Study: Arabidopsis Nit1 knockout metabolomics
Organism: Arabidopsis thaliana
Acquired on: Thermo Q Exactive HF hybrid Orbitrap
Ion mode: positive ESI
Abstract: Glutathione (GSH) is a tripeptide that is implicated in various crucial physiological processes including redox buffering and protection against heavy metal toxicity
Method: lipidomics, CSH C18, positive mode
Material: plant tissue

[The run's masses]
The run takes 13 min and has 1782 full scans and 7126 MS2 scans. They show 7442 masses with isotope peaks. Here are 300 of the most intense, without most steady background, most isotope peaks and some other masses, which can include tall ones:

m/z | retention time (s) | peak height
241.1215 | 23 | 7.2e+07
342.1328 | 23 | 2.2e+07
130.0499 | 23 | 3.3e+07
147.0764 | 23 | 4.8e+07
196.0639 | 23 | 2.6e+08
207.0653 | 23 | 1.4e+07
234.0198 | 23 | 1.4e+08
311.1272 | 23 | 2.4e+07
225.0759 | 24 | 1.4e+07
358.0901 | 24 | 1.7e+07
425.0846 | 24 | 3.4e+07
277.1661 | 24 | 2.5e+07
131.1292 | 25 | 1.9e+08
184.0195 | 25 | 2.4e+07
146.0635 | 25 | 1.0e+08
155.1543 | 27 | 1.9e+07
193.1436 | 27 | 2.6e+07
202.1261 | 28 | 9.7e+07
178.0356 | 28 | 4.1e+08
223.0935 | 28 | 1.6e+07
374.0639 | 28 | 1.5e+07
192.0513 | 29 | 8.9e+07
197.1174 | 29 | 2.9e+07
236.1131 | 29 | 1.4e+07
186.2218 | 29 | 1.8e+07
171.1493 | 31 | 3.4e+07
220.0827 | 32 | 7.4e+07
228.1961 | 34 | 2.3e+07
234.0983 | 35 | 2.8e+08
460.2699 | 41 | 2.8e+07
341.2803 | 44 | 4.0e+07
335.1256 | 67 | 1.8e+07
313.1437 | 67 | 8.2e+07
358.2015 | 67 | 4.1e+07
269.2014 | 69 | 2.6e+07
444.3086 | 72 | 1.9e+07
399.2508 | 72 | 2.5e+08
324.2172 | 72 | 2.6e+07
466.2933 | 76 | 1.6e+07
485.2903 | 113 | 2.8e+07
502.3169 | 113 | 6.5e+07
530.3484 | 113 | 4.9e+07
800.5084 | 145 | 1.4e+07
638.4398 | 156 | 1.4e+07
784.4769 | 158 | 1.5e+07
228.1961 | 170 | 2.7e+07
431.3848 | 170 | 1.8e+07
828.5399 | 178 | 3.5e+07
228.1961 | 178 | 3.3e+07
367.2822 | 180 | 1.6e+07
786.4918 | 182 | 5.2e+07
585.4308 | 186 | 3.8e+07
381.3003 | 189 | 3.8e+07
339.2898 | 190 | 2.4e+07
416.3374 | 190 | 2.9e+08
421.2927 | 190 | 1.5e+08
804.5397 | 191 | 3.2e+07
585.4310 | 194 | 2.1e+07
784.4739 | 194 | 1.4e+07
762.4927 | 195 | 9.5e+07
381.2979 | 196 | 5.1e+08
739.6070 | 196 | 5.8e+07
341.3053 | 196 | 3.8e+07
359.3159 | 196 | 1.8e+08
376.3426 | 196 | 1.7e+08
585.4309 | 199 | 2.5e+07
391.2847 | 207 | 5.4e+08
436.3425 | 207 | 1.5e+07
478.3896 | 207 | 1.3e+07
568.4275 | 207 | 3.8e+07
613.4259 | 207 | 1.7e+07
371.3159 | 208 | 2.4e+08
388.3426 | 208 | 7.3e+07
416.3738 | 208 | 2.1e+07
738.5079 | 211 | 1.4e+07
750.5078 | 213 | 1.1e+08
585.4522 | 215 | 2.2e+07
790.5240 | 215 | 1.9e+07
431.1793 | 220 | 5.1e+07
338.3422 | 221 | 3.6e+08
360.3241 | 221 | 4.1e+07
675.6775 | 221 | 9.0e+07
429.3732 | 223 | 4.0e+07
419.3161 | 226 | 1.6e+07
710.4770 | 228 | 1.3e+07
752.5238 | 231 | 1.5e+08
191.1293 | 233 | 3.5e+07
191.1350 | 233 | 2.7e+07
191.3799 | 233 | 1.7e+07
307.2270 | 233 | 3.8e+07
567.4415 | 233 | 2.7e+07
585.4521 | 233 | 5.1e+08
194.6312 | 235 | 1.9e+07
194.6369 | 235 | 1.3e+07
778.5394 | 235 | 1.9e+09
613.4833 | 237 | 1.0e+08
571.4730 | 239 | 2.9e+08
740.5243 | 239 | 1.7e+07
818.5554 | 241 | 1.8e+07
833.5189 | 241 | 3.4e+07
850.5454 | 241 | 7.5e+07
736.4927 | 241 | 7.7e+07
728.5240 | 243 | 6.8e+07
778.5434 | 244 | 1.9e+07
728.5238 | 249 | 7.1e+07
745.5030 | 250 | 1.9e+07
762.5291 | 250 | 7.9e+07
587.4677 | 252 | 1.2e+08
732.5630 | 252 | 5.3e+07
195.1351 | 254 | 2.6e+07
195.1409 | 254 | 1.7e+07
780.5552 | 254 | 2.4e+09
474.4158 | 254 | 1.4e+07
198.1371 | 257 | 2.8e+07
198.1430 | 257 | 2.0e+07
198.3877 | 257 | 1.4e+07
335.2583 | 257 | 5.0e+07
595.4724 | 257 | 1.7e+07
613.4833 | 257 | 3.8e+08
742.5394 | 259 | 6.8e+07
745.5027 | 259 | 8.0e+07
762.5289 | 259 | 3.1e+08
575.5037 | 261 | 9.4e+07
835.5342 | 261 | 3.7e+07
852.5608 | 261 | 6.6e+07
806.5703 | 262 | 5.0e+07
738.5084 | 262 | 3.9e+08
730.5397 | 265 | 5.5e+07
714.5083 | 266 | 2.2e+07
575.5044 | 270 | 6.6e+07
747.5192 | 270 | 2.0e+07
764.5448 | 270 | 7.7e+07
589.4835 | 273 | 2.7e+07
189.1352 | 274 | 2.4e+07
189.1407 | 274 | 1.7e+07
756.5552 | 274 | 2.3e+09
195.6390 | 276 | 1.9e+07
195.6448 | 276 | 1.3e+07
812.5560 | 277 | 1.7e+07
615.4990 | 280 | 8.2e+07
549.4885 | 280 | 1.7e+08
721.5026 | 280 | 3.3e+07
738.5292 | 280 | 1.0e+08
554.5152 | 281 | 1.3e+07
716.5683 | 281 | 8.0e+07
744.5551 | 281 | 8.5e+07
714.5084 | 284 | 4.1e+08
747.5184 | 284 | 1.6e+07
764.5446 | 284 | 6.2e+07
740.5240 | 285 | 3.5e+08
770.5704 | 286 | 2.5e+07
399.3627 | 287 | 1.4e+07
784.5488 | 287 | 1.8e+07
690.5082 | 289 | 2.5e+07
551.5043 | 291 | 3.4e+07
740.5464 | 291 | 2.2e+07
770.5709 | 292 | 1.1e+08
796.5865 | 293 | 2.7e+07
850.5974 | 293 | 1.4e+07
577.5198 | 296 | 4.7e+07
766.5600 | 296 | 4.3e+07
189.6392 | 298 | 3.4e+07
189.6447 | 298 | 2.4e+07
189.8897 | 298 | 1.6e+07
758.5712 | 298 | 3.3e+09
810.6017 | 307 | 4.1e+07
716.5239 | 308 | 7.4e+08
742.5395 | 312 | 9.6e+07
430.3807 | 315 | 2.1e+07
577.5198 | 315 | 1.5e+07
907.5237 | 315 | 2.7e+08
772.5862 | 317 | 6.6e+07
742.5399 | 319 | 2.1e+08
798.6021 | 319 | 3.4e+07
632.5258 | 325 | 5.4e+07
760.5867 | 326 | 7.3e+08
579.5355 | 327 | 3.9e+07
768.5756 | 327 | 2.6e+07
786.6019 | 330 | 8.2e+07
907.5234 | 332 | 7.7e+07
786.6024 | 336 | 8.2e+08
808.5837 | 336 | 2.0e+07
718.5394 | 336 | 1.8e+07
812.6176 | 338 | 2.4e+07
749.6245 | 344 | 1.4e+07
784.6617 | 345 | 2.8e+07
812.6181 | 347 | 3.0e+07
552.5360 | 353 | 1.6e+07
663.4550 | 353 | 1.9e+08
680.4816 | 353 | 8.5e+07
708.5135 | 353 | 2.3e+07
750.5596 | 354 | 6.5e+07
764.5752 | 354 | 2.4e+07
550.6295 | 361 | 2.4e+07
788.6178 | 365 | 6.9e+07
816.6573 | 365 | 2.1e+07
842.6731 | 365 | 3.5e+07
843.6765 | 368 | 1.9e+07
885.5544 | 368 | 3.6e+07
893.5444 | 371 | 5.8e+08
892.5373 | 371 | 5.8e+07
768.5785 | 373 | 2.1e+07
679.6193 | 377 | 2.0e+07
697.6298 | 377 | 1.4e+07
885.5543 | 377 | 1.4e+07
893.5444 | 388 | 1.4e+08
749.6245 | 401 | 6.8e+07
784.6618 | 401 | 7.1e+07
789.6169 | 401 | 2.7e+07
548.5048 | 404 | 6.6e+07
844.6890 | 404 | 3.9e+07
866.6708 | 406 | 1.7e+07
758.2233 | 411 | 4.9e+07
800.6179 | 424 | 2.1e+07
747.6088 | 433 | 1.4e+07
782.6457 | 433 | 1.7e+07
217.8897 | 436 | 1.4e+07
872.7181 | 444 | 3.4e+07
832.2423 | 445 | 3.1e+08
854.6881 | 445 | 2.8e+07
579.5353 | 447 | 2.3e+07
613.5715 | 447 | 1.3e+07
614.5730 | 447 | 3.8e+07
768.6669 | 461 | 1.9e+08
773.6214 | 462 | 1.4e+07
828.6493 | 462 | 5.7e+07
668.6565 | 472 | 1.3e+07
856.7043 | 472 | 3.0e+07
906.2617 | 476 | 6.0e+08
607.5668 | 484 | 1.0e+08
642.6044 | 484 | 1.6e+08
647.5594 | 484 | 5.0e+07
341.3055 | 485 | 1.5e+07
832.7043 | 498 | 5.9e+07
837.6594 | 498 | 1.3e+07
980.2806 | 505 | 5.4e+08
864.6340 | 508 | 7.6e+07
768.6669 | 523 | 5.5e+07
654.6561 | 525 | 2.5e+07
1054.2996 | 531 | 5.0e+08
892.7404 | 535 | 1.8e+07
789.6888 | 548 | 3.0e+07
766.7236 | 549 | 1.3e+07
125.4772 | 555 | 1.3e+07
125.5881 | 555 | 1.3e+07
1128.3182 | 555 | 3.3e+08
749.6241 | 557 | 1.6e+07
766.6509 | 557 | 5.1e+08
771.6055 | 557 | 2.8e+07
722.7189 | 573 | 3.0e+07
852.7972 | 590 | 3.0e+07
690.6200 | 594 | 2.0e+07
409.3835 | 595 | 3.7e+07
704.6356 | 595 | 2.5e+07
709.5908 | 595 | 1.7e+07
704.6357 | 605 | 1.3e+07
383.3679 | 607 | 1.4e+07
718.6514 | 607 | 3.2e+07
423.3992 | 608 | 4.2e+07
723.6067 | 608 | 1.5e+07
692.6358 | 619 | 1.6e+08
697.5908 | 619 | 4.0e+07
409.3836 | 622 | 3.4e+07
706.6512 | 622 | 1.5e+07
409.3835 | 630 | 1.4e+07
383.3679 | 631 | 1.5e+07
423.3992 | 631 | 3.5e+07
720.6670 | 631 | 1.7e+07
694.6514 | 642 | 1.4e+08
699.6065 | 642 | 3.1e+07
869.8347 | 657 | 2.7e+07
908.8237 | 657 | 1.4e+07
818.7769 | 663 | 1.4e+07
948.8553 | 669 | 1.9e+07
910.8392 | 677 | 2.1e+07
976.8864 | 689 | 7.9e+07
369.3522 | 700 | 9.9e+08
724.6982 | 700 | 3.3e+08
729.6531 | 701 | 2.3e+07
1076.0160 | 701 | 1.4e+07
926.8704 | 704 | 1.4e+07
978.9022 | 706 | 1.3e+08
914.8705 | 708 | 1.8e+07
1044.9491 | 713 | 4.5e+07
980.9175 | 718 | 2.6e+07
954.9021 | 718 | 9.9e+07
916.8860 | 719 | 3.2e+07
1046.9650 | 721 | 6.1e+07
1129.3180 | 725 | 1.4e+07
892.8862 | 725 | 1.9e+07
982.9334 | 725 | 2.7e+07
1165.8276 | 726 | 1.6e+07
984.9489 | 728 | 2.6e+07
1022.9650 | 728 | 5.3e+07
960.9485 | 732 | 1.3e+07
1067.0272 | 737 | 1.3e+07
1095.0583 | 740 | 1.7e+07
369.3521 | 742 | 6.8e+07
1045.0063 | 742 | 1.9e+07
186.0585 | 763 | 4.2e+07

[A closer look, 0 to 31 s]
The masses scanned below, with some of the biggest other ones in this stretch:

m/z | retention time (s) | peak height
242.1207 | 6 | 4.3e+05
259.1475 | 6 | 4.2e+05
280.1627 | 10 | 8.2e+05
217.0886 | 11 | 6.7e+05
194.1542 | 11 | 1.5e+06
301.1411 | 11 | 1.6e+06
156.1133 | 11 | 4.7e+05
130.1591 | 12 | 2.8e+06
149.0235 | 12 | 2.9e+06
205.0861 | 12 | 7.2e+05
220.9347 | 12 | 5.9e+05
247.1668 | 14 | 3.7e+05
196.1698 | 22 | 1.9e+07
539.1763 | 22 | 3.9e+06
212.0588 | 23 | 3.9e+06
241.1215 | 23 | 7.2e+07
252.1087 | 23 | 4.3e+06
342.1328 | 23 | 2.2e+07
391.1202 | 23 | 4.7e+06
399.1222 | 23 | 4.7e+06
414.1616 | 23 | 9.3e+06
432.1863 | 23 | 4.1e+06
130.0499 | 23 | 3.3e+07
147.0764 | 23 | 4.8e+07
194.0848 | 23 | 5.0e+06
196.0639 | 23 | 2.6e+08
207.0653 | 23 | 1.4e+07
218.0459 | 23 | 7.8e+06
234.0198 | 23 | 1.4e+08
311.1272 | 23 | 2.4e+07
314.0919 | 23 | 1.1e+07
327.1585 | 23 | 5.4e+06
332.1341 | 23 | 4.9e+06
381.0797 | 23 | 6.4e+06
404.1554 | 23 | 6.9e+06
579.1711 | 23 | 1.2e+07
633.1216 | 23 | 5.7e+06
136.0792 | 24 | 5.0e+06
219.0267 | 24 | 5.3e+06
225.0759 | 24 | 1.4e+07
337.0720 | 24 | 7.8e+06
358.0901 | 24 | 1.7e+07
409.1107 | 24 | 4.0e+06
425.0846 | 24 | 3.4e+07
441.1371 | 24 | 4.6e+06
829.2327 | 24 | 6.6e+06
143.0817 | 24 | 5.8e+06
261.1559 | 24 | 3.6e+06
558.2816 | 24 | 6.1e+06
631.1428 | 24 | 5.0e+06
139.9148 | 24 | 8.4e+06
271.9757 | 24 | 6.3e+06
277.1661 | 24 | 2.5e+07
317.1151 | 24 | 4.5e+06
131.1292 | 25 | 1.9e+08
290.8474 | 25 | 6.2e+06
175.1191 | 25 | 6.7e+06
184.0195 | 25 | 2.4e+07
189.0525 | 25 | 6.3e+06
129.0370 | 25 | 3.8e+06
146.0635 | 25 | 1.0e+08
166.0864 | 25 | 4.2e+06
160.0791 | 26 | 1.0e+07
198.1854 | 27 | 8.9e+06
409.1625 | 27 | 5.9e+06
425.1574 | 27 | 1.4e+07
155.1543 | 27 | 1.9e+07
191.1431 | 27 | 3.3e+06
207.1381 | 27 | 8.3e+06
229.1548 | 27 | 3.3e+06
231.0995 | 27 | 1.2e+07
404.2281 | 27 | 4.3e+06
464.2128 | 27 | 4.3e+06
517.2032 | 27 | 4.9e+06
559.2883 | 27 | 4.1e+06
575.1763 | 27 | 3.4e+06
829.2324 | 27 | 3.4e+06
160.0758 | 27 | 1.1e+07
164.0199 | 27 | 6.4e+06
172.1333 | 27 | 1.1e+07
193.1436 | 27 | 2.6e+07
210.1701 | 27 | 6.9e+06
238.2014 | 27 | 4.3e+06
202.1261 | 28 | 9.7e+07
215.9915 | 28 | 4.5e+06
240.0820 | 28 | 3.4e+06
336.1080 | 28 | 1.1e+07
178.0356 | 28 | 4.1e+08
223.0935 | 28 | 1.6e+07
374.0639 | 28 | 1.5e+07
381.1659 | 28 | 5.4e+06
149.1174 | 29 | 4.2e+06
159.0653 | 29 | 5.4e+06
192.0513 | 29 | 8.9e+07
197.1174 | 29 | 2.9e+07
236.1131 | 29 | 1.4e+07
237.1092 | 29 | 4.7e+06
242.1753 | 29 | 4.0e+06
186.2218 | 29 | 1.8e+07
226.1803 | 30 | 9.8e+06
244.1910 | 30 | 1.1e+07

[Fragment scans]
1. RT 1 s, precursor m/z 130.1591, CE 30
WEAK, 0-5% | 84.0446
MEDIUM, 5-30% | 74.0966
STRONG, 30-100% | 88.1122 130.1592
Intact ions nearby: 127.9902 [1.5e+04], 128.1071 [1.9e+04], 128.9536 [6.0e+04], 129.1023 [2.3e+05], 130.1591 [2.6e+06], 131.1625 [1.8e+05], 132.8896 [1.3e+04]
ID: The ion is C8H20N+. Likely class: Organonitrogen compounds.
Peak assignments:
- 74.0966 C4H12N+ (C4H8 lost)
- 88.1122 C5H14N+ (C3H6 lost)
- 130.1592 C8H20N+ precursor

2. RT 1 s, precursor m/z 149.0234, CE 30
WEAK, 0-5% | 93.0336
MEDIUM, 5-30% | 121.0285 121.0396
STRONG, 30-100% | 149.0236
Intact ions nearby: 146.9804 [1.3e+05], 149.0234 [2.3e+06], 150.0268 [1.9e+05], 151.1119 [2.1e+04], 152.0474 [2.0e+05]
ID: The ion is C8H5O3+.
Peak assignments:
- 93.0336 C6H5O+ (C2O2 lost)
- 121.0285 C7H5O2+ (CO lost)
- 149.0236 C8H5O3+ precursor

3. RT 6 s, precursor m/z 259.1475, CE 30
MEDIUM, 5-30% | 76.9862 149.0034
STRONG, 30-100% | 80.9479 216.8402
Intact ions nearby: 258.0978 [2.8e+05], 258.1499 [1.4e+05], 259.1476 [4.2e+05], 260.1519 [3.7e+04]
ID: Tentative composition C12H23N2O2S+. This ion alone may not settle the call.

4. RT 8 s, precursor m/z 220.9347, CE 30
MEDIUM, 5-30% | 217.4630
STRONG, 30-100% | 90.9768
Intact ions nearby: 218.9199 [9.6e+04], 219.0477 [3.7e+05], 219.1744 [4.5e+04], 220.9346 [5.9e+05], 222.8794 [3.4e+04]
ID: Reads as inorganic or metal-containing ion. A better scan would help confirm this.

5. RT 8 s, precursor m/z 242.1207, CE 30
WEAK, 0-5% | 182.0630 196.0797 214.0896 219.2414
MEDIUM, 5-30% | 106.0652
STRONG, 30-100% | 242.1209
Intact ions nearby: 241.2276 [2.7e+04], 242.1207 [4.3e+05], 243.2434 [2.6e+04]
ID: Tentative composition C12H20NO2S+. A better scan would help confirm this.
Peak assignments:
- 106.0652 C7H8N+
- 182.0630 C9H12NOS+ (C3H8O lost)
- 196.0797 C10H14NOS+ (C2H6O lost)
- 214.0896 C10H16NO2S+ (C2H4 lost)
- 242.1209 C12H20NO2S+ precursor

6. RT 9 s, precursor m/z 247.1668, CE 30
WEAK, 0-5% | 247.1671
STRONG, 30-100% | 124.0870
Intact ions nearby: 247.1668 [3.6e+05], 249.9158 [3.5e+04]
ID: Tentative composition C12H19N6+.
Peak assignments:
- 124.0870 C6H10N3+
- 247.1671 C12H19N6+ precursor

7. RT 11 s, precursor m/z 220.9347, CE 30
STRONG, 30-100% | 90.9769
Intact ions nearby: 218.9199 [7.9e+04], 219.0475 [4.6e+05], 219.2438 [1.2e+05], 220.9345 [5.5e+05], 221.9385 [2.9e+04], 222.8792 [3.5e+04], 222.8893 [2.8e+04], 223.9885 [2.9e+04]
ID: Reads as inorganic or metal-containing ion. A better scan would help confirm this.

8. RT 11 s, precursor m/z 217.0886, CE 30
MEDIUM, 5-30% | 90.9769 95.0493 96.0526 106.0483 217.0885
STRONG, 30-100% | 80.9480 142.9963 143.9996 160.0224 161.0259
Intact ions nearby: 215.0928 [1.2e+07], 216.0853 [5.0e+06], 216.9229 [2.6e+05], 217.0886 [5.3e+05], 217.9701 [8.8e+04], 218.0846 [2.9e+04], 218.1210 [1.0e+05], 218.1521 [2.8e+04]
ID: Neutral losses: C4H8 to 161.0259. By mass alone: 95.0493 C6H7O+. Formula: undetermined. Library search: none.

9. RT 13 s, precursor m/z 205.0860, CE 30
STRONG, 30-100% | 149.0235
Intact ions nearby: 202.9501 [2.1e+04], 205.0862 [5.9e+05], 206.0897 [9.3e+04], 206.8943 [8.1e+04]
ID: The ion is C12H13O3+.
Peak assignments:
- 149.0235 C8H5O3+ (C4H8 lost)
Chance of each structure:
- 4-acetyl-2-prop-2-enoxybenzaldehyde, C=CCOc1cc(C(C)=O)ccc1C=O as [M+H]+ 7%
- Monobutyl phthalate, CCCCOC(=O)c1ccccc1C(=O)O as [M+H-H2O]+ 3%
- not listed 90%

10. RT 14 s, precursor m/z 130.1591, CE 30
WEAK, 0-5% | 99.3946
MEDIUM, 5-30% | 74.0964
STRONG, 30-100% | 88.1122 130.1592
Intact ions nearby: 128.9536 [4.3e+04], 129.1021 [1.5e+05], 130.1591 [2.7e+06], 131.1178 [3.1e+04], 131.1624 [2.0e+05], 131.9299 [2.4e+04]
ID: The ion is C8H20N+. Likely class: Organonitrogen compounds.
Peak assignments:
- 74.0964 C4H12N+ (C4H8 lost)
- 88.1122 C5H14N+ (C3H6 lost)
- 130.1592 C8H20N+ precursor

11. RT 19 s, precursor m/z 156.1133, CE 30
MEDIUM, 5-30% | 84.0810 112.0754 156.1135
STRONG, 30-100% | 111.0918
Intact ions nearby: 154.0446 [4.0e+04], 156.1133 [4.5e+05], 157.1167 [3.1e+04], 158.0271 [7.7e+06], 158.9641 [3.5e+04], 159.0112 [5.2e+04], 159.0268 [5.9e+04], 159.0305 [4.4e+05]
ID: Likely formula C7H13N3O ([M+H]+, ion C7H14N3O+). Likely class: Carboxylic acids and derivatives.
Peak assignments:
- 84.0810 C5H10N+ (C2H4N2O lost)
- 111.0918 C6H11N2+ (CH3NO lost)
- 112.0754 C6H10NO+ (CH4N2 lost)
- 156.1135 C7H14N3O+ precursor

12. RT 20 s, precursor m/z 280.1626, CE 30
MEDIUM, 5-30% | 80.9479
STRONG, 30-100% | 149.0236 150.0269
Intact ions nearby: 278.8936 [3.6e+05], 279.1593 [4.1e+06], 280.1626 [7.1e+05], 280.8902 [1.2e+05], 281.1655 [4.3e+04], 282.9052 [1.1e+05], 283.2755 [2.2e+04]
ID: The ion is C16H23O4+. The selected precursor is its M+1 isotope peak.

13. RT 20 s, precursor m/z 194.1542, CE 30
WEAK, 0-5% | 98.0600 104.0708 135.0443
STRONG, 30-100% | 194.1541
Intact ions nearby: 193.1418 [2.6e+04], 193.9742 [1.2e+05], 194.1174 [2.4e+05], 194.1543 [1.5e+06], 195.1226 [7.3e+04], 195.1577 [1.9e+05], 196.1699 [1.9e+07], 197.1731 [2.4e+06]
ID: The ion is C12H20NO+. This ion alone may not settle the call.

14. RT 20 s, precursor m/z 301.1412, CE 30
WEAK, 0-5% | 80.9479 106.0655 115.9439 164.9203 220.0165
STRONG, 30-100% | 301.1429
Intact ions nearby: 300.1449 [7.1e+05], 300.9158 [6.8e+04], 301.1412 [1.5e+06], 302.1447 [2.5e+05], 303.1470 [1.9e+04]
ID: The ion is C16H22NaO4+. This ion alone may not settle the call.

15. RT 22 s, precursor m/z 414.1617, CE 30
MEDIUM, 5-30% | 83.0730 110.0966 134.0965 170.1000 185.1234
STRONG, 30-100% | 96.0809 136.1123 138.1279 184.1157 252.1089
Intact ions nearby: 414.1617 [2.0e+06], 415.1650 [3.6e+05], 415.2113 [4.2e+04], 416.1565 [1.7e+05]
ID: Likely formula C16H31NO7S2 ([M+H]+, ion C16H32NO7S2+). Likely class: Organooxygen compounds.
Peak assignments:
- 96.0809 C6H10N+
- 110.0966 C7H12N+
- 134.0965 C9H12N+
- 136.1123 C9H14N+
- 138.1279 C9H16N+
- 170.1000 C9H16NS+
- 184.1157 C10H18NS+
- 252.1089 C10H22NO2S2+
Chance of each structure for C16H31NO7S2 [M+H]+:
- CS(=O)CCCCCCCCC(=NO)SC1OC(CO)C(O)C(O)C1O 15%
- not listed 85%

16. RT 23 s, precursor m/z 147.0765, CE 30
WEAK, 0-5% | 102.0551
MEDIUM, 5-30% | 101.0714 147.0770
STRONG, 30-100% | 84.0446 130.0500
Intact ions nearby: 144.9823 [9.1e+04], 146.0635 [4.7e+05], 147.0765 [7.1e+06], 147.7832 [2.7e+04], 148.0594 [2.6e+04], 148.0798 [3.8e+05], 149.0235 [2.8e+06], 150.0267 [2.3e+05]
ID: Glutamine, NC(=O)CCC(N)C(=O)O; C5H10N2O3, [M+H]+. No standard was run. Likely class: Carboxylic acids and derivatives.
Peak assignments:
- 84.0446 C4H6NO+ (CH5NO2 lost)
- 101.0714 C4H9N2O+ (CH2O2 lost)
- 130.0500 C5H8NO3+ (NH3 lost)
- 147.0770 C5H11N2O3+ precursor
Chance of each structure for C5H10N2O3 [M+H]+:
- Glutamine, NC(=O)CCC(N)C(=O)O 91%
- not listed 9%

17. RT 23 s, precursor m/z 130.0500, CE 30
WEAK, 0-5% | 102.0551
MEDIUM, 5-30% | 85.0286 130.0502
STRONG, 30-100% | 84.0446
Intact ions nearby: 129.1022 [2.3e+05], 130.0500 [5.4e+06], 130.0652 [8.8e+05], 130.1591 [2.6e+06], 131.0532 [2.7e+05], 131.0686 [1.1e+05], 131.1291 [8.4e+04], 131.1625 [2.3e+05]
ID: Appears at about the same time as scan 16, and together they fit one molecule, C5H10N2O3, as [M+H]+ there and [M+H-NH3]+ here. The ion is then C5H8NO3+.
Peak assignments:
- 84.0446 C4H6NO+ (CH2O2 lost)
- 85.0286 C4H5O2+ (CH3NO lost)
- 130.0502 C5H8NO3+ precursor
Chance of each structure:
- glutamic acid, NC(CCC(=O)O)C(=O)O as [M+H-H2O]+ 27%
- Pyroglutamic acid, O=C1CCC(C(=O)O)N1 as [M+H]+ 4%
- not listed 69%

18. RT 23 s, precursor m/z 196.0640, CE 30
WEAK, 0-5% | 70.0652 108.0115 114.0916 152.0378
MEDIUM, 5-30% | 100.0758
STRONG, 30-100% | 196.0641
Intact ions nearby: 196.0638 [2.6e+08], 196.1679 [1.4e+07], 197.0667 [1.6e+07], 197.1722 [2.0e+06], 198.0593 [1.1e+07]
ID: Neutral formula C6H13NO4S ([M+H]+); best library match MES, SMILES O=S(=O)(O)CCN1CCOCC1. Compound class: Organoheterocyclic compounds / Oxazinanes.
Peak assignments:
- 70.0652 C4H8N+
- 100.0758 C5H10NO+ methylene-morpholinium
- 108.0115 C2H6NO2S+ (C4H8O2 lost)
- 114.0916 C6H12NO+ (H2O3S lost)
- 152.0378 C4H10NO3S+ (C2H4O lost)
- 196.0641 C6H14NO4S+ precursor

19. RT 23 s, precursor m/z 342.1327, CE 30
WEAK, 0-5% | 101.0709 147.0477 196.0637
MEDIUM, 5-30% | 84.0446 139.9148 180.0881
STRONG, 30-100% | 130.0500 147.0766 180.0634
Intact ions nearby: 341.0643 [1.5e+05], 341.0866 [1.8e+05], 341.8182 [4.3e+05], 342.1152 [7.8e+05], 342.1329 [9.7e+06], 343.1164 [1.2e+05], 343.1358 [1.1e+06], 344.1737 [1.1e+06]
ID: By mass alone: 147.0766 C5H11N2O3+, 130.0500 C5H8NO3+, 84.0446 C4H6NO+. Formula: undetermined. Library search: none.

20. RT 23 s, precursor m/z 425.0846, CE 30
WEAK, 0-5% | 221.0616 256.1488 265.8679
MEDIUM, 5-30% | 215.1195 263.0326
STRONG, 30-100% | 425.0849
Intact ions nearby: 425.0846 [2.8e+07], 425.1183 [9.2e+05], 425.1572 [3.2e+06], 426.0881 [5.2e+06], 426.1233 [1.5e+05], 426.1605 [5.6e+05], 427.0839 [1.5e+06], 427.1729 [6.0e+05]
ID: Tentative composition C20H18NaO9+. A better scan would help confirm this.

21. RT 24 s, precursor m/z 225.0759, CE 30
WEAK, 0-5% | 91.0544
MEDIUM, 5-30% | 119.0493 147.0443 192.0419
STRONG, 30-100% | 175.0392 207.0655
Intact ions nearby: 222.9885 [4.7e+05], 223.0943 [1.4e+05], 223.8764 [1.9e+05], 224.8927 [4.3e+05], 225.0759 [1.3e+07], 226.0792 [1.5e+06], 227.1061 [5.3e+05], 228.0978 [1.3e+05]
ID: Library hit: Sinapic acid; C11H12O5; [M+H]+; Oc1c(OC)cc(C=CC(=O)O)cc1OC. Class: Phenylpropanoids and polyketides / Cinnamic acids and derivatives.
Peak assignments:
- 91.0544 C7H7+ benzyl/tropylium
- 119.0493 C8H7O+
- 147.0443 C9H7O2+ coumaroyl acylium
- 175.0392 C10H7O3+
- 192.0419 C10H8O4+•
- 207.0655 C11H11O4+ (H2O lost)

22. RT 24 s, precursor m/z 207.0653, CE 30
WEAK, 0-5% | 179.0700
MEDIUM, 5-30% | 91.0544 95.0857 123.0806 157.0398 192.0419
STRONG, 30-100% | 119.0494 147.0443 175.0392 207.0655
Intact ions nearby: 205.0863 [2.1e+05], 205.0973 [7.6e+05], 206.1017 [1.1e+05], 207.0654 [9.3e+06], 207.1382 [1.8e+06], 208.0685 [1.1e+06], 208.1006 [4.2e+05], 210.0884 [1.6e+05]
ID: Elutes with scan 21, and the two masses fit one molecule, C11H12O5, as [M+H]+ there and [M+H-H2O]+ here. The ion is then C11H11O4+.
Peak assignments:
- 91.0544 C7H7+
- 119.0494 C8H7O+ (C3H4O3 lost)
- 123.0806 C8H11O+ (C3O3 lost)
- 147.0443 C9H7O2+ (C2H4O2 lost)
- 175.0392 C10H7O3+ (CH4O lost)
- 179.0700 C10H11O3+ (CO lost)
- 192.0419 C10H8O4+•
- 207.0655 C11H11O4+ precursor

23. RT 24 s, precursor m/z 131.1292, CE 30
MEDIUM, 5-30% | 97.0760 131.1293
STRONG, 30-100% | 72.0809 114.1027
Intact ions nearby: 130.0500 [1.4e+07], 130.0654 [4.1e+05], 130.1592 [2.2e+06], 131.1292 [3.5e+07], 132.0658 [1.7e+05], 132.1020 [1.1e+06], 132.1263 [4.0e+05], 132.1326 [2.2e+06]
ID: Agmatine, N=C(N)NCCCCN; C5H14N4, [M+H]+. No standard was run. Likely class: Organonitrogen compounds.
Peak assignments:
- 72.0809 C4H10N+ (CH5N3 lost)
- 114.1027 C5H12N3+ (NH3 lost)
- 131.1293 C5H15N4+ precursor
Chance of each structure for C5H14N4 [M+H]+:
- Agmatine, N=C(N)NCCCCN 93%
- not listed 7%

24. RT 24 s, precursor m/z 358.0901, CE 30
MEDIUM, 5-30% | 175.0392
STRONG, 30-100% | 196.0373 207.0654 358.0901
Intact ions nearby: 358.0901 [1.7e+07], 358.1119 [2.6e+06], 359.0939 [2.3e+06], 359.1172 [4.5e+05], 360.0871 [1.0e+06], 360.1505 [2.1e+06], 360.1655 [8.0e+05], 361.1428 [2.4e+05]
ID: The ion is C16H17NNaO7+. This ion alone may not settle the call.
Peak assignments:
- 175.0392 C10H7O3+
- 196.0373 C10H7NNaO2+
- 207.0654 C11H11O4+
- 358.0901 C16H17NNaO7+ precursor

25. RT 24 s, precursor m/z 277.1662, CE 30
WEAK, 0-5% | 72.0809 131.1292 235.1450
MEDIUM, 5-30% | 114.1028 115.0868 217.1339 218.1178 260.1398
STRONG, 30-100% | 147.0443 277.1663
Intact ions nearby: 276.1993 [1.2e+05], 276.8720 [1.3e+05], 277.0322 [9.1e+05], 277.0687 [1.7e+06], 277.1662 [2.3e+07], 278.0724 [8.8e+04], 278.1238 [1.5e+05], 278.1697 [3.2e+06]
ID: C14H20N4O2, [M+H]+: Coumaroyl agmatine or an isomer (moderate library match). NC(N)=NCCCCNC(=O)C=Cc1ccc(O)cc1. Belongs to Cinnamic acids and derivatives.
Peak assignments:
- 72.0809 C4H10N+
- 114.1028 C5H12N3+
- 115.0868 C5H11N2O+
- 131.1292 C5H15N4+
- 147.0443 C9H7O2+
- 217.1339 C13H17N2O+ (CH4N2O lost)
- 218.1178 C13H16NO2+ (CH5N3 lost)
- 235.1450 C13H19N2O2+ (CH2N2 lost)
- 260.1398 C14H18N3O2+ (NH3 lost)
- 277.1663 C14H21N4O2+ precursor

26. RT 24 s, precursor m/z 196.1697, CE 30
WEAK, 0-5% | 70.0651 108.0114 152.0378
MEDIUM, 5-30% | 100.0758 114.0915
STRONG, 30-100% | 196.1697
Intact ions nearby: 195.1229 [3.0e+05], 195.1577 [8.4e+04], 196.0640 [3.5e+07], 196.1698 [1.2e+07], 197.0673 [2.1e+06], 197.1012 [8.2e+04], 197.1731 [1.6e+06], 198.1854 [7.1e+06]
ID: The ion is C12H22NO+.
Peak assignments:
- 70.0651 C4H8N+
- 100.0758 C5H10NO+ (C7H12 lost)
- 114.0915 C6H12NO+ (C6H10 lost)
- 196.1697 C12H22NO+ precursor

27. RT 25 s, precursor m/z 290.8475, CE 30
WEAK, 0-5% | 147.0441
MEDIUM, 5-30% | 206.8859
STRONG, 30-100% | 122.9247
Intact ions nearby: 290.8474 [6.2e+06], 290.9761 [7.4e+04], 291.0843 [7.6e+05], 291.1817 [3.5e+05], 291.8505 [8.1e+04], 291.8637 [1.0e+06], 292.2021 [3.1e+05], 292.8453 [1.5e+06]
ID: Reads as inorganic or metal-containing ion.

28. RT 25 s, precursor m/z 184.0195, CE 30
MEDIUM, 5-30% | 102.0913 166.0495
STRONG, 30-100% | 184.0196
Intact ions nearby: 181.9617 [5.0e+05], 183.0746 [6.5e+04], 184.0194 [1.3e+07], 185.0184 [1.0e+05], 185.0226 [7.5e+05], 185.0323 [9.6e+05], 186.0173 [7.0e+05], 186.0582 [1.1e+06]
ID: Reads as inorganic or metal-containing ion. A better scan would help confirm this.

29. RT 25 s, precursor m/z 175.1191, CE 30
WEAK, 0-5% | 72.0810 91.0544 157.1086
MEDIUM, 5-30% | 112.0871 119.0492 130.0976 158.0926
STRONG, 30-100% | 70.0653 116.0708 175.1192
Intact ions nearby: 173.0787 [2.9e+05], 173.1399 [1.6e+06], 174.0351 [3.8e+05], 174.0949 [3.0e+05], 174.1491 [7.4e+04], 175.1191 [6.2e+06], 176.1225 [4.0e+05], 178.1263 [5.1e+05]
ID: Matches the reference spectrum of Arginine. Formula C6H14N4O2, ion [M+H]+, structure C(=O)(O)C(N)CCCN=C(N)N. Class: Organic acids and derivatives / Carboxylic acids and derivatives.
Peak assignments:
- 70.0653 C4H8N+
- 112.0871 C5H10N3+ (CH5NO2 lost)
- 116.0708 C5H10NO2+ (CH5N3 lost)
- 130.0976 C5H12N3O+ (CH3NO lost)
- 158.0926 C6H12N3O2+ (NH3 lost)
- 175.1192 C6H15N4O2+ precursor

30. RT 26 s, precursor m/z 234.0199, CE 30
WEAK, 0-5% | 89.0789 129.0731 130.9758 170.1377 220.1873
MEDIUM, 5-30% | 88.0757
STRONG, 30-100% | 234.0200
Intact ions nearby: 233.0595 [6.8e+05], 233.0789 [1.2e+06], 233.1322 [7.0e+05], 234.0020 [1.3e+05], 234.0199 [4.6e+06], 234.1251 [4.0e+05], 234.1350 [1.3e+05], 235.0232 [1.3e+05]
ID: Comes out with scan 18, and the two masses fit one molecule, C6H13NO4S, as [M+H]+ there and [M+K]+ here. The ion is then C6H13KNO4S+.

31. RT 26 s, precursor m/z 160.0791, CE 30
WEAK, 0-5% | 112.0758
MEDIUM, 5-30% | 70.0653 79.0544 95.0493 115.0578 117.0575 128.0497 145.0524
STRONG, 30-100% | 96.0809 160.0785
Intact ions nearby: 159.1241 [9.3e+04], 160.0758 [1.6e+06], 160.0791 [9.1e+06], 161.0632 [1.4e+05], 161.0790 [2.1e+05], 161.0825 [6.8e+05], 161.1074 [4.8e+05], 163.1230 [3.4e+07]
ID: Tentative composition C7H14NOS+. This spectrum alone may not be enough to confirm it.
Peak assignments:
- 70.0653 C4H8N+ (C3H6OS lost)
- 79.0544 C6H7+
- 95.0493 C6H7O+
- 96.0809 C6H10N+ (CH4OS lost)
- 115.0578 C6H11S+ (CH3NO lost)
- 160.0785 C7H14NOS+ precursor
Chance of each structure for C7H13NOS [M+H]+:
- 6-methylsulfinylhexanenitrile, C[S+]([O-])CCCCCC#N 44%
- 6-(methylthio)hexanenitrile oxide, CSCCCCCC#[N+][O-] 5%
- not listed 51%

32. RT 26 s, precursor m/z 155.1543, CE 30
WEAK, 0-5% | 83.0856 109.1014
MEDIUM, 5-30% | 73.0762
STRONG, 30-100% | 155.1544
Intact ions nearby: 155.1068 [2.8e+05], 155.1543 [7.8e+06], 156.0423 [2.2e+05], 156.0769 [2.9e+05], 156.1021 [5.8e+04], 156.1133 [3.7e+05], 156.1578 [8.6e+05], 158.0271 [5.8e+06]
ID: Likely formula C9H18N2 ([M+H]+, ion C9H19N2+).
Peak assignments:
- 73.0762 C3H9N2+ (C6H10 lost)
- 83.0856 C6H11+ (C3H8N2 lost)
- 109.1014 C8H13+ (CH6N2 lost)
- 155.1544 C9H19N2+ precursor
Chance of each structure for C9H18N2 [M+H]+:
- 1-cyclohexylpyrazolidine, C1CCC(N2CCCN2)CC1 7%
- N'-cyclohexyl-N,N-dimethylmethanimidamide, CN(C)C=NC1CCCCC1 5%
- not listed 88%

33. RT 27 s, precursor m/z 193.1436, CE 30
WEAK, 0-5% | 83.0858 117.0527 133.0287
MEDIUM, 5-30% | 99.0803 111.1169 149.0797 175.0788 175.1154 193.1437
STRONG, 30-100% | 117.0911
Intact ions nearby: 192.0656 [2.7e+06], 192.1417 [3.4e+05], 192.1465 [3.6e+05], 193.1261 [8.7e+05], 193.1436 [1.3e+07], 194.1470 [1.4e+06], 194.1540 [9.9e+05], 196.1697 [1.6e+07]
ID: Likely formula C9H20O4 ([M+H]+, ion C9H21O4+). Likely class: Organooxygen compounds.
Peak assignments:
- 99.0803 C6H11O+
- 111.1169 C8H15+
- 117.0911 C6H13O2+ (C3H8O2 lost)
- 193.1437 C9H21O4+ precursor

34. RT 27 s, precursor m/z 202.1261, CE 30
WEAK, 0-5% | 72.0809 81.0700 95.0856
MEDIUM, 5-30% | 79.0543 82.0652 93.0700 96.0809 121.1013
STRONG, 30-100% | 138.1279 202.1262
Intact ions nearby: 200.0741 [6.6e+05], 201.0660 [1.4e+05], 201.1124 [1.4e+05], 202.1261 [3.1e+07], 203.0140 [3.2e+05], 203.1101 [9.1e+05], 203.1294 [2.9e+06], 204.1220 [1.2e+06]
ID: C10H19NOS, seen as [M+H]+. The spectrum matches 9-methanesulfinylnonanenitrile, CS(=O)CCCCCCCCC#N (MSI level 2). Class: Organosulfur compounds / Sulfoxides.
Peak assignments:
- 79.0543 C6H7+
- 81.0700 C6H9+
- 82.0652 C5H8N+
- 93.0700 C7H9+
- 95.0856 C7H11+
- 96.0809 C6H10N+
- 121.1013 C9H13+
- 138.1279 C9H16N+ (CH4OS lost)
- 202.1262 C10H20NOS+ precursor

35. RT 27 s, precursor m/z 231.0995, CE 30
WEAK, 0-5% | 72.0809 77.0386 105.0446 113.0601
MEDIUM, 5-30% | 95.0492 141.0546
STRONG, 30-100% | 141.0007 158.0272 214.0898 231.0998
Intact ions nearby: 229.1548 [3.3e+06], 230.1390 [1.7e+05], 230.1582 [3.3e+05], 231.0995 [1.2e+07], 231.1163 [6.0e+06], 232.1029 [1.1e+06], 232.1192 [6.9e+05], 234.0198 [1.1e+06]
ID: Elutes with scan 33, and the two masses fit one molecule, C9H20O4, as [M+H]+ there and [M+K]+ here. The ion is then C9H20KO4+.

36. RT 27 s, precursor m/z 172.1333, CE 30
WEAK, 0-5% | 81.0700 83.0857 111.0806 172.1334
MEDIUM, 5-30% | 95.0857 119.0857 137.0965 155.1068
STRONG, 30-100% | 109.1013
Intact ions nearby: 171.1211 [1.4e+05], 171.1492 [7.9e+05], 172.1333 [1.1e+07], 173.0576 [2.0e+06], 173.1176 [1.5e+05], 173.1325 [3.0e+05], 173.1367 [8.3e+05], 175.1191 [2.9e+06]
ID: Likely formula C9H14O2 ([M+NH4]+, ion C9H18NO2+).
Peak assignments:
- 81.0700 C6H9+ (C3H9NO2 lost)
- 83.0857 C6H11+ (C3H7NO2 lost)
- 95.0857 C7H11+ (C2H7NO2 lost)
- 109.1013 C8H13+ (CH5NO2 lost)
- 119.0857 C9H11+ (2 H2O + NH3 lost)
- 137.0965 C9H13O+ (H2O + NH3 lost)
- 155.1068 C9H15O2+ (NH3 lost)
- 172.1334 C9H18NO2+ precursor

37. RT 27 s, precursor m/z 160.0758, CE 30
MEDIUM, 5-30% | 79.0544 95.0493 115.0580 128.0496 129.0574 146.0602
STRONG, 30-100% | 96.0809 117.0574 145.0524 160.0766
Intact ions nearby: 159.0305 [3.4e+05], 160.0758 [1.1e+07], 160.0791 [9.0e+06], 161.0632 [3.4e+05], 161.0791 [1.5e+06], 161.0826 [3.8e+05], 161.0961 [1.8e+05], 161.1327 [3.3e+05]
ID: The ion is C10H10NO+. Possibly formed in the source.
Peak assignments:
- 79.0544 C6H7+ (C4H3NO lost)
- 95.0493 C6H7O+ (C4H3N lost)
- 117.0574 C8H7N+•
- 128.0496 C9H6N+ (CH4O lost)
- 145.0524 C9H7NO+•
- 146.0602 C9H8NO+ (CH2 lost)
- 160.0766 C10H10NO+ precursor

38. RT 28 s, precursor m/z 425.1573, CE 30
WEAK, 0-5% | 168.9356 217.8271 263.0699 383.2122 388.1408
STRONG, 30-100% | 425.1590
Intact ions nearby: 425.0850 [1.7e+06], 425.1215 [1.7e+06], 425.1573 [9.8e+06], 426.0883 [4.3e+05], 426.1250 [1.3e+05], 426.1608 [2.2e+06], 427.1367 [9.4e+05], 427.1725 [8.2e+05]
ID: Tentative composition C22H26NaO7+.

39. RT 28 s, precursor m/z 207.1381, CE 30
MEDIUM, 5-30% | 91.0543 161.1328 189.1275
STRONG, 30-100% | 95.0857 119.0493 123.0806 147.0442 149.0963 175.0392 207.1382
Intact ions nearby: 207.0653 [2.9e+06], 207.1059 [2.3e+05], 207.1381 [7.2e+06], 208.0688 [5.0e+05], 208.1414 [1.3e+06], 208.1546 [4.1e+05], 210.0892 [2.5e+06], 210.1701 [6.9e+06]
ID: The ion is C13H19O2+.
Peak assignments:
- 91.0543 C7H7+
- 95.0857 C7H11+
- 119.0493 C8H7O+ (C5H12O lost)
- 123.0806 C8H11O+ (C5H8O lost)
- 149.0963 C10H13O+ (C3H6O lost)
- 161.1328 C12H17+ (CH2O2 lost)
- 189.1275 C13H17O+ (H2O lost)
- 207.1382 C13H19O2+ precursor
Chance of each structure for C13H18O2 [M+H]+:
- 3,5,5-trimethyl-4-[(E)-3-oxobut-1-enyl]cyclohex-2-en-1-one, CC(=O)C=CC1C(C)=CC(=O)CC1(C)C 8%
- 4-Oxo-b-ionone, CC(=O)C=CC1=C(C)C(=O)CCC1(C)C 3%
- not listed 89%

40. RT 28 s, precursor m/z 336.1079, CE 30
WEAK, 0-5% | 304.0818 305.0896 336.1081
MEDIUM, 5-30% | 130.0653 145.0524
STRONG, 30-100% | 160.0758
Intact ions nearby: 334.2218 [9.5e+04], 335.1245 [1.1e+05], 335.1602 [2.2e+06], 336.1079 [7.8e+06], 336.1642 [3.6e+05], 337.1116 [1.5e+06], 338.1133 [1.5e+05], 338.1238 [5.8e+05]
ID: Tentatively COn1cc(CC2(O)C(=O)OC3C(O)COC32O)c2ccccc21 or a related isomer (C16H17NO7, [M+H]+).
Peak assignments:
- 130.0653 C9H8N+
- 160.0758 C10H10NO+
- 336.1081 C16H18NO7+ precursor

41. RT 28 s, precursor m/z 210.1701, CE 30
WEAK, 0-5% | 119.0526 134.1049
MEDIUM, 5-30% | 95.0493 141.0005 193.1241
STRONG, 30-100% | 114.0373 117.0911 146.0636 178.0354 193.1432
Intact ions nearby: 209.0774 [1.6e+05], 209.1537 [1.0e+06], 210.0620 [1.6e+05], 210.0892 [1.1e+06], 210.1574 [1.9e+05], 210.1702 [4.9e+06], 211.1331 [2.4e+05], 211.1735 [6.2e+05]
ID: Elutes with scan 33, and together they fit one molecule, C9H20O4, as [M+H]+ there and [M+NH4]+ here. So this ion is probably C9H24NO4+.

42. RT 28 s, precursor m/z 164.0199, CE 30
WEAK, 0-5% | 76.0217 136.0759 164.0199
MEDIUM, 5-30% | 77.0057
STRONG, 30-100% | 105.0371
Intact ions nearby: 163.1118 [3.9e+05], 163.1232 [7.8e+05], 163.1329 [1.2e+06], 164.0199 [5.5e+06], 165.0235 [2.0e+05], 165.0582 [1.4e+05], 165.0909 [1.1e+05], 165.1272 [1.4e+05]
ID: The ion is C5H10NOS2+. Likely class: Sulfoxides.
Peak assignments:
- 77.0057 C2H5OS+ (C3H5NS lost)
- 105.0371 C4H9OS+ (CHNS lost)
- 164.0199 C5H10NOS2+ precursor

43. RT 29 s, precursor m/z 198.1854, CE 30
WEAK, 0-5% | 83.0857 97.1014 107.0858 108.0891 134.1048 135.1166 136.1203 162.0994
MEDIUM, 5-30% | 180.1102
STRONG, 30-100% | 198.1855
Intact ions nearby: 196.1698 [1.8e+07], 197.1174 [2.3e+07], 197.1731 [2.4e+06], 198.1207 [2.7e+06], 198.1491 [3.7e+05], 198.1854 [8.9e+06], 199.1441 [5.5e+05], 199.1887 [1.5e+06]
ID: The ion is C12H24NO+. A better scan would help confirm this.

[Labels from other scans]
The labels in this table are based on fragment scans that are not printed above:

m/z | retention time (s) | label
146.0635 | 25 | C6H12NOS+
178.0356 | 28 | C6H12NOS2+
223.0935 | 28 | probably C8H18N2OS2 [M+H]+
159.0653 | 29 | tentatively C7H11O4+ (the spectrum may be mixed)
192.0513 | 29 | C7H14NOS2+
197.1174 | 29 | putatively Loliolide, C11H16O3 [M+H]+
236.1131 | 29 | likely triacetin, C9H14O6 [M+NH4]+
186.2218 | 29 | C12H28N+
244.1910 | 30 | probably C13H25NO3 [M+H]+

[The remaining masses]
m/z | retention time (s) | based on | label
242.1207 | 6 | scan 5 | tentatively C12H20NO2S+
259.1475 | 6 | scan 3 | tentatively C12H23N2O2S+
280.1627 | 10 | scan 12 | perhaps an isotope peak of C16H23O4+
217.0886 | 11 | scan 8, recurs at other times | unassigned (perhaps background, or a peak's tail)
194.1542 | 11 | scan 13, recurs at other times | probably C12H20NO+ (perhaps background, or a peak's tail)
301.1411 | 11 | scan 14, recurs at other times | probably C16H22NaO4+ (perhaps background, or a peak's tail)
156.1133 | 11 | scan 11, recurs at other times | probably C7H13N3O [M+H]+ (perhaps background, or a peak's tail)
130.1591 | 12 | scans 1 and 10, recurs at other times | C8H20N+ (perhaps background, or a peak's tail)
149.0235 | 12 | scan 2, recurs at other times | C8H5O3+ (perhaps background, or a peak's tail)
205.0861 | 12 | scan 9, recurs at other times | C12H13O3+ (perhaps background, or a peak's tail)
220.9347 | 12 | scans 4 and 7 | probably an inorganic or metal-containing ion
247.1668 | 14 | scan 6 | tentatively C12H19N6+
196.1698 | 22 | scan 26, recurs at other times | C12H22NO+ (perhaps background, or a peak's tail)
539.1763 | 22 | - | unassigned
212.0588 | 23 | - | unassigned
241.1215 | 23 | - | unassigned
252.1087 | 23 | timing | probably an in-source fragment of the molecule that gives 414.1616 (C16H31NO7S2)
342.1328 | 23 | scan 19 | unassigned
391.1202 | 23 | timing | probably [2M+H]+ of the molecule that gives 196.0639 (putatively MES), usually a lab contaminant
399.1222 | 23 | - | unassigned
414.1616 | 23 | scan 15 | probably C16H31NO7S2 [M+H]+
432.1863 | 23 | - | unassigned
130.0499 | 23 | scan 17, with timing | probably [M+H-NH3]+ of the molecule that gives 147.0764 (Glutamine)
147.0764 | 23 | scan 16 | Glutamine, C5H10N2O3 [M+H]+
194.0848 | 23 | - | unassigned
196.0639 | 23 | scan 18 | putatively MES, C6H13NO4S [M+H]+, usually a lab contaminant
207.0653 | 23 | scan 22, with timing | probably [M+H-H2O]+ of the molecule that gives 225.0759 (putatively Sinapic acid)
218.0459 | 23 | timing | probably [M+Na]+ of the molecule that gives 196.0639 (putatively MES), usually a lab contaminant
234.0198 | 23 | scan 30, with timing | probably [M+K]+ of the molecule that gives 196.0639 (putatively MES), usually a lab contaminant
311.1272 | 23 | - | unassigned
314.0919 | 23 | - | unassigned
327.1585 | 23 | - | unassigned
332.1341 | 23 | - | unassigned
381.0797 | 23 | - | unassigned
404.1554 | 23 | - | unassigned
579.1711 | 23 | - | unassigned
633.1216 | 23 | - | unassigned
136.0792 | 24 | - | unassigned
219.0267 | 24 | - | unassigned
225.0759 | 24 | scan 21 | putatively Sinapic acid, C11H12O5 [M+H]+
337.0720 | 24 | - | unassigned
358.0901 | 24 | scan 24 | probably C16H17NNaO7+
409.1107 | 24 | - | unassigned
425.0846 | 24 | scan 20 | tentatively C20H18NaO9+
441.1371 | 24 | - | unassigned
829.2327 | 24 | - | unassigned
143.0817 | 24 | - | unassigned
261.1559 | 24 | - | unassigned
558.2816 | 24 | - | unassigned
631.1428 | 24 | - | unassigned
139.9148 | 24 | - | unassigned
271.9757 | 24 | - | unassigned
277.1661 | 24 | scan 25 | tentatively Coumaroyl agmatine or an isomer, C14H20N4O2 [M+H]+
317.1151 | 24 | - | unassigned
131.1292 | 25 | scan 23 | Agmatine, C5H14N4 [M+H]+
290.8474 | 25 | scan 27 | probably an inorganic or metal-containing ion
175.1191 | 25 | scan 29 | putatively Arginine, C6H14N4O2 [M+H]+
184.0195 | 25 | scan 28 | probably an inorganic or metal-containing ion
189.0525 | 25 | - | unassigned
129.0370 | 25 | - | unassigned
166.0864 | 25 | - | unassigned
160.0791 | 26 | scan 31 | tentatively C7H14NOS+
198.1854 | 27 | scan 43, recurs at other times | probably C12H24NO+ (perhaps background, or a peak's tail)
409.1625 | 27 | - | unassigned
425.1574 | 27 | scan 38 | tentatively C22H26NaO7+
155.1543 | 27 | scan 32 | probably C9H18N2 [M+H]+
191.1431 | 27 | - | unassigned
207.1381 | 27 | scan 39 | C13H19O2+
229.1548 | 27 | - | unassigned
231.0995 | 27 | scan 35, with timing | probably [M+K]+ of the molecule that gives 193.1436 (C9H20O4)
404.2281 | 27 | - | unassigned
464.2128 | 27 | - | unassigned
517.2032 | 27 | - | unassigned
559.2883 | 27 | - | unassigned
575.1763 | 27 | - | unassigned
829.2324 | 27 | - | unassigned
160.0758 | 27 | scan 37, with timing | C10H10NO+, probably an in-source fragment of the molecule that gives 336.1080 (tentatively COn1cc(CC2(O)C(=O)OC3C(O)COC32O)c2ccccc21 or an isomer)
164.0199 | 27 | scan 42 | C5H10NOS2+
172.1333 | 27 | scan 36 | probably C9H14O2 [M+NH4]+
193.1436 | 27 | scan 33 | probably C9H20O4 [M+H]+
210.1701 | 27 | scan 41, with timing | probably [M+NH4]+ of the molecule that gives 193.1436 (C9H20O4)
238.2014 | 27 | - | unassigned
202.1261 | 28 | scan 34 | putatively 9-methanesulfinylnonanenitrile, C10H19NOS [M+H]+
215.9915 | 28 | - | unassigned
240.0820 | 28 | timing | probably [M+K]+ of the molecule that gives 202.1261 (putatively 9-methanesulfinylnonanenitrile)
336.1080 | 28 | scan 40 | tentatively COn1cc(CC2(O)C(=O)OC3C(O)COC32O)c2ccccc21 or an isomer, C16H17NO7 [M+H]+
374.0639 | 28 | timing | probably [M+K]+ of the molecule that gives 336.1080 (tentatively COn1cc(CC2(O)C(=O)OC3C(O)COC32O)c2ccccc21 or an isomer)
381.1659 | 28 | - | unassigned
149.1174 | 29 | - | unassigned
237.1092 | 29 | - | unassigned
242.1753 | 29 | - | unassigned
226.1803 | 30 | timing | probably [M+H-H2O]+ of the molecule that gives 244.1910 (C13H25NO3)

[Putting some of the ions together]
- At 23 s, 2 masses probably come from one molecule, C16H31NO7S2: 414.1616 [M+H]+ and 252.1087 fragment.
- At 23 s, 4 masses probably come from one molecule, putatively MES (C6H13NO4S), usually a lab contaminant: 196.0639 [M+H]+, 218.0459 [M+Na]+, 234.0198 [M+K]+ and 391.1202 [2M+H]+.
- At 23 s, 2 masses probably come from one molecule, Glutamine (C5H10N2O3): 147.0764 [M+H]+ and 130.0499 [M+H-NH3]+.
- At 24 s, 2 masses probably come from one molecule, putatively Sinapic acid (C11H12O5): 225.0759 [M+H]+ and 207.0653 [M+H-H2O]+.
- At 27 s, 3 masses probably come from one molecule, C9H20O4: 193.1436 [M+H]+, 210.1701 [M+NH4]+ and 231.0995 [M+K]+.
- At 28 s, 2 masses probably come from one molecule, putatively 9-methanesulfinylnonanenitrile (C10H19NOS): 202.1261 [M+H]+ and 240.0820 [M+K]+.
- At 28 s, 3 masses probably come from one molecule, tentatively COn1cc(CC2(O)C(=O)OC3C(O)COC32O)c2ccccc21 or an isomer (C16H17NO7): 336.1080 [M+H]+, 374.0639 [M+K]+ and 160.0758 fragment.
- At 30 s, 2 masses probably come from one molecule, C13H25NO3: 244.1910 [M+H]+ and 226.1803 [M+H-H2O]+.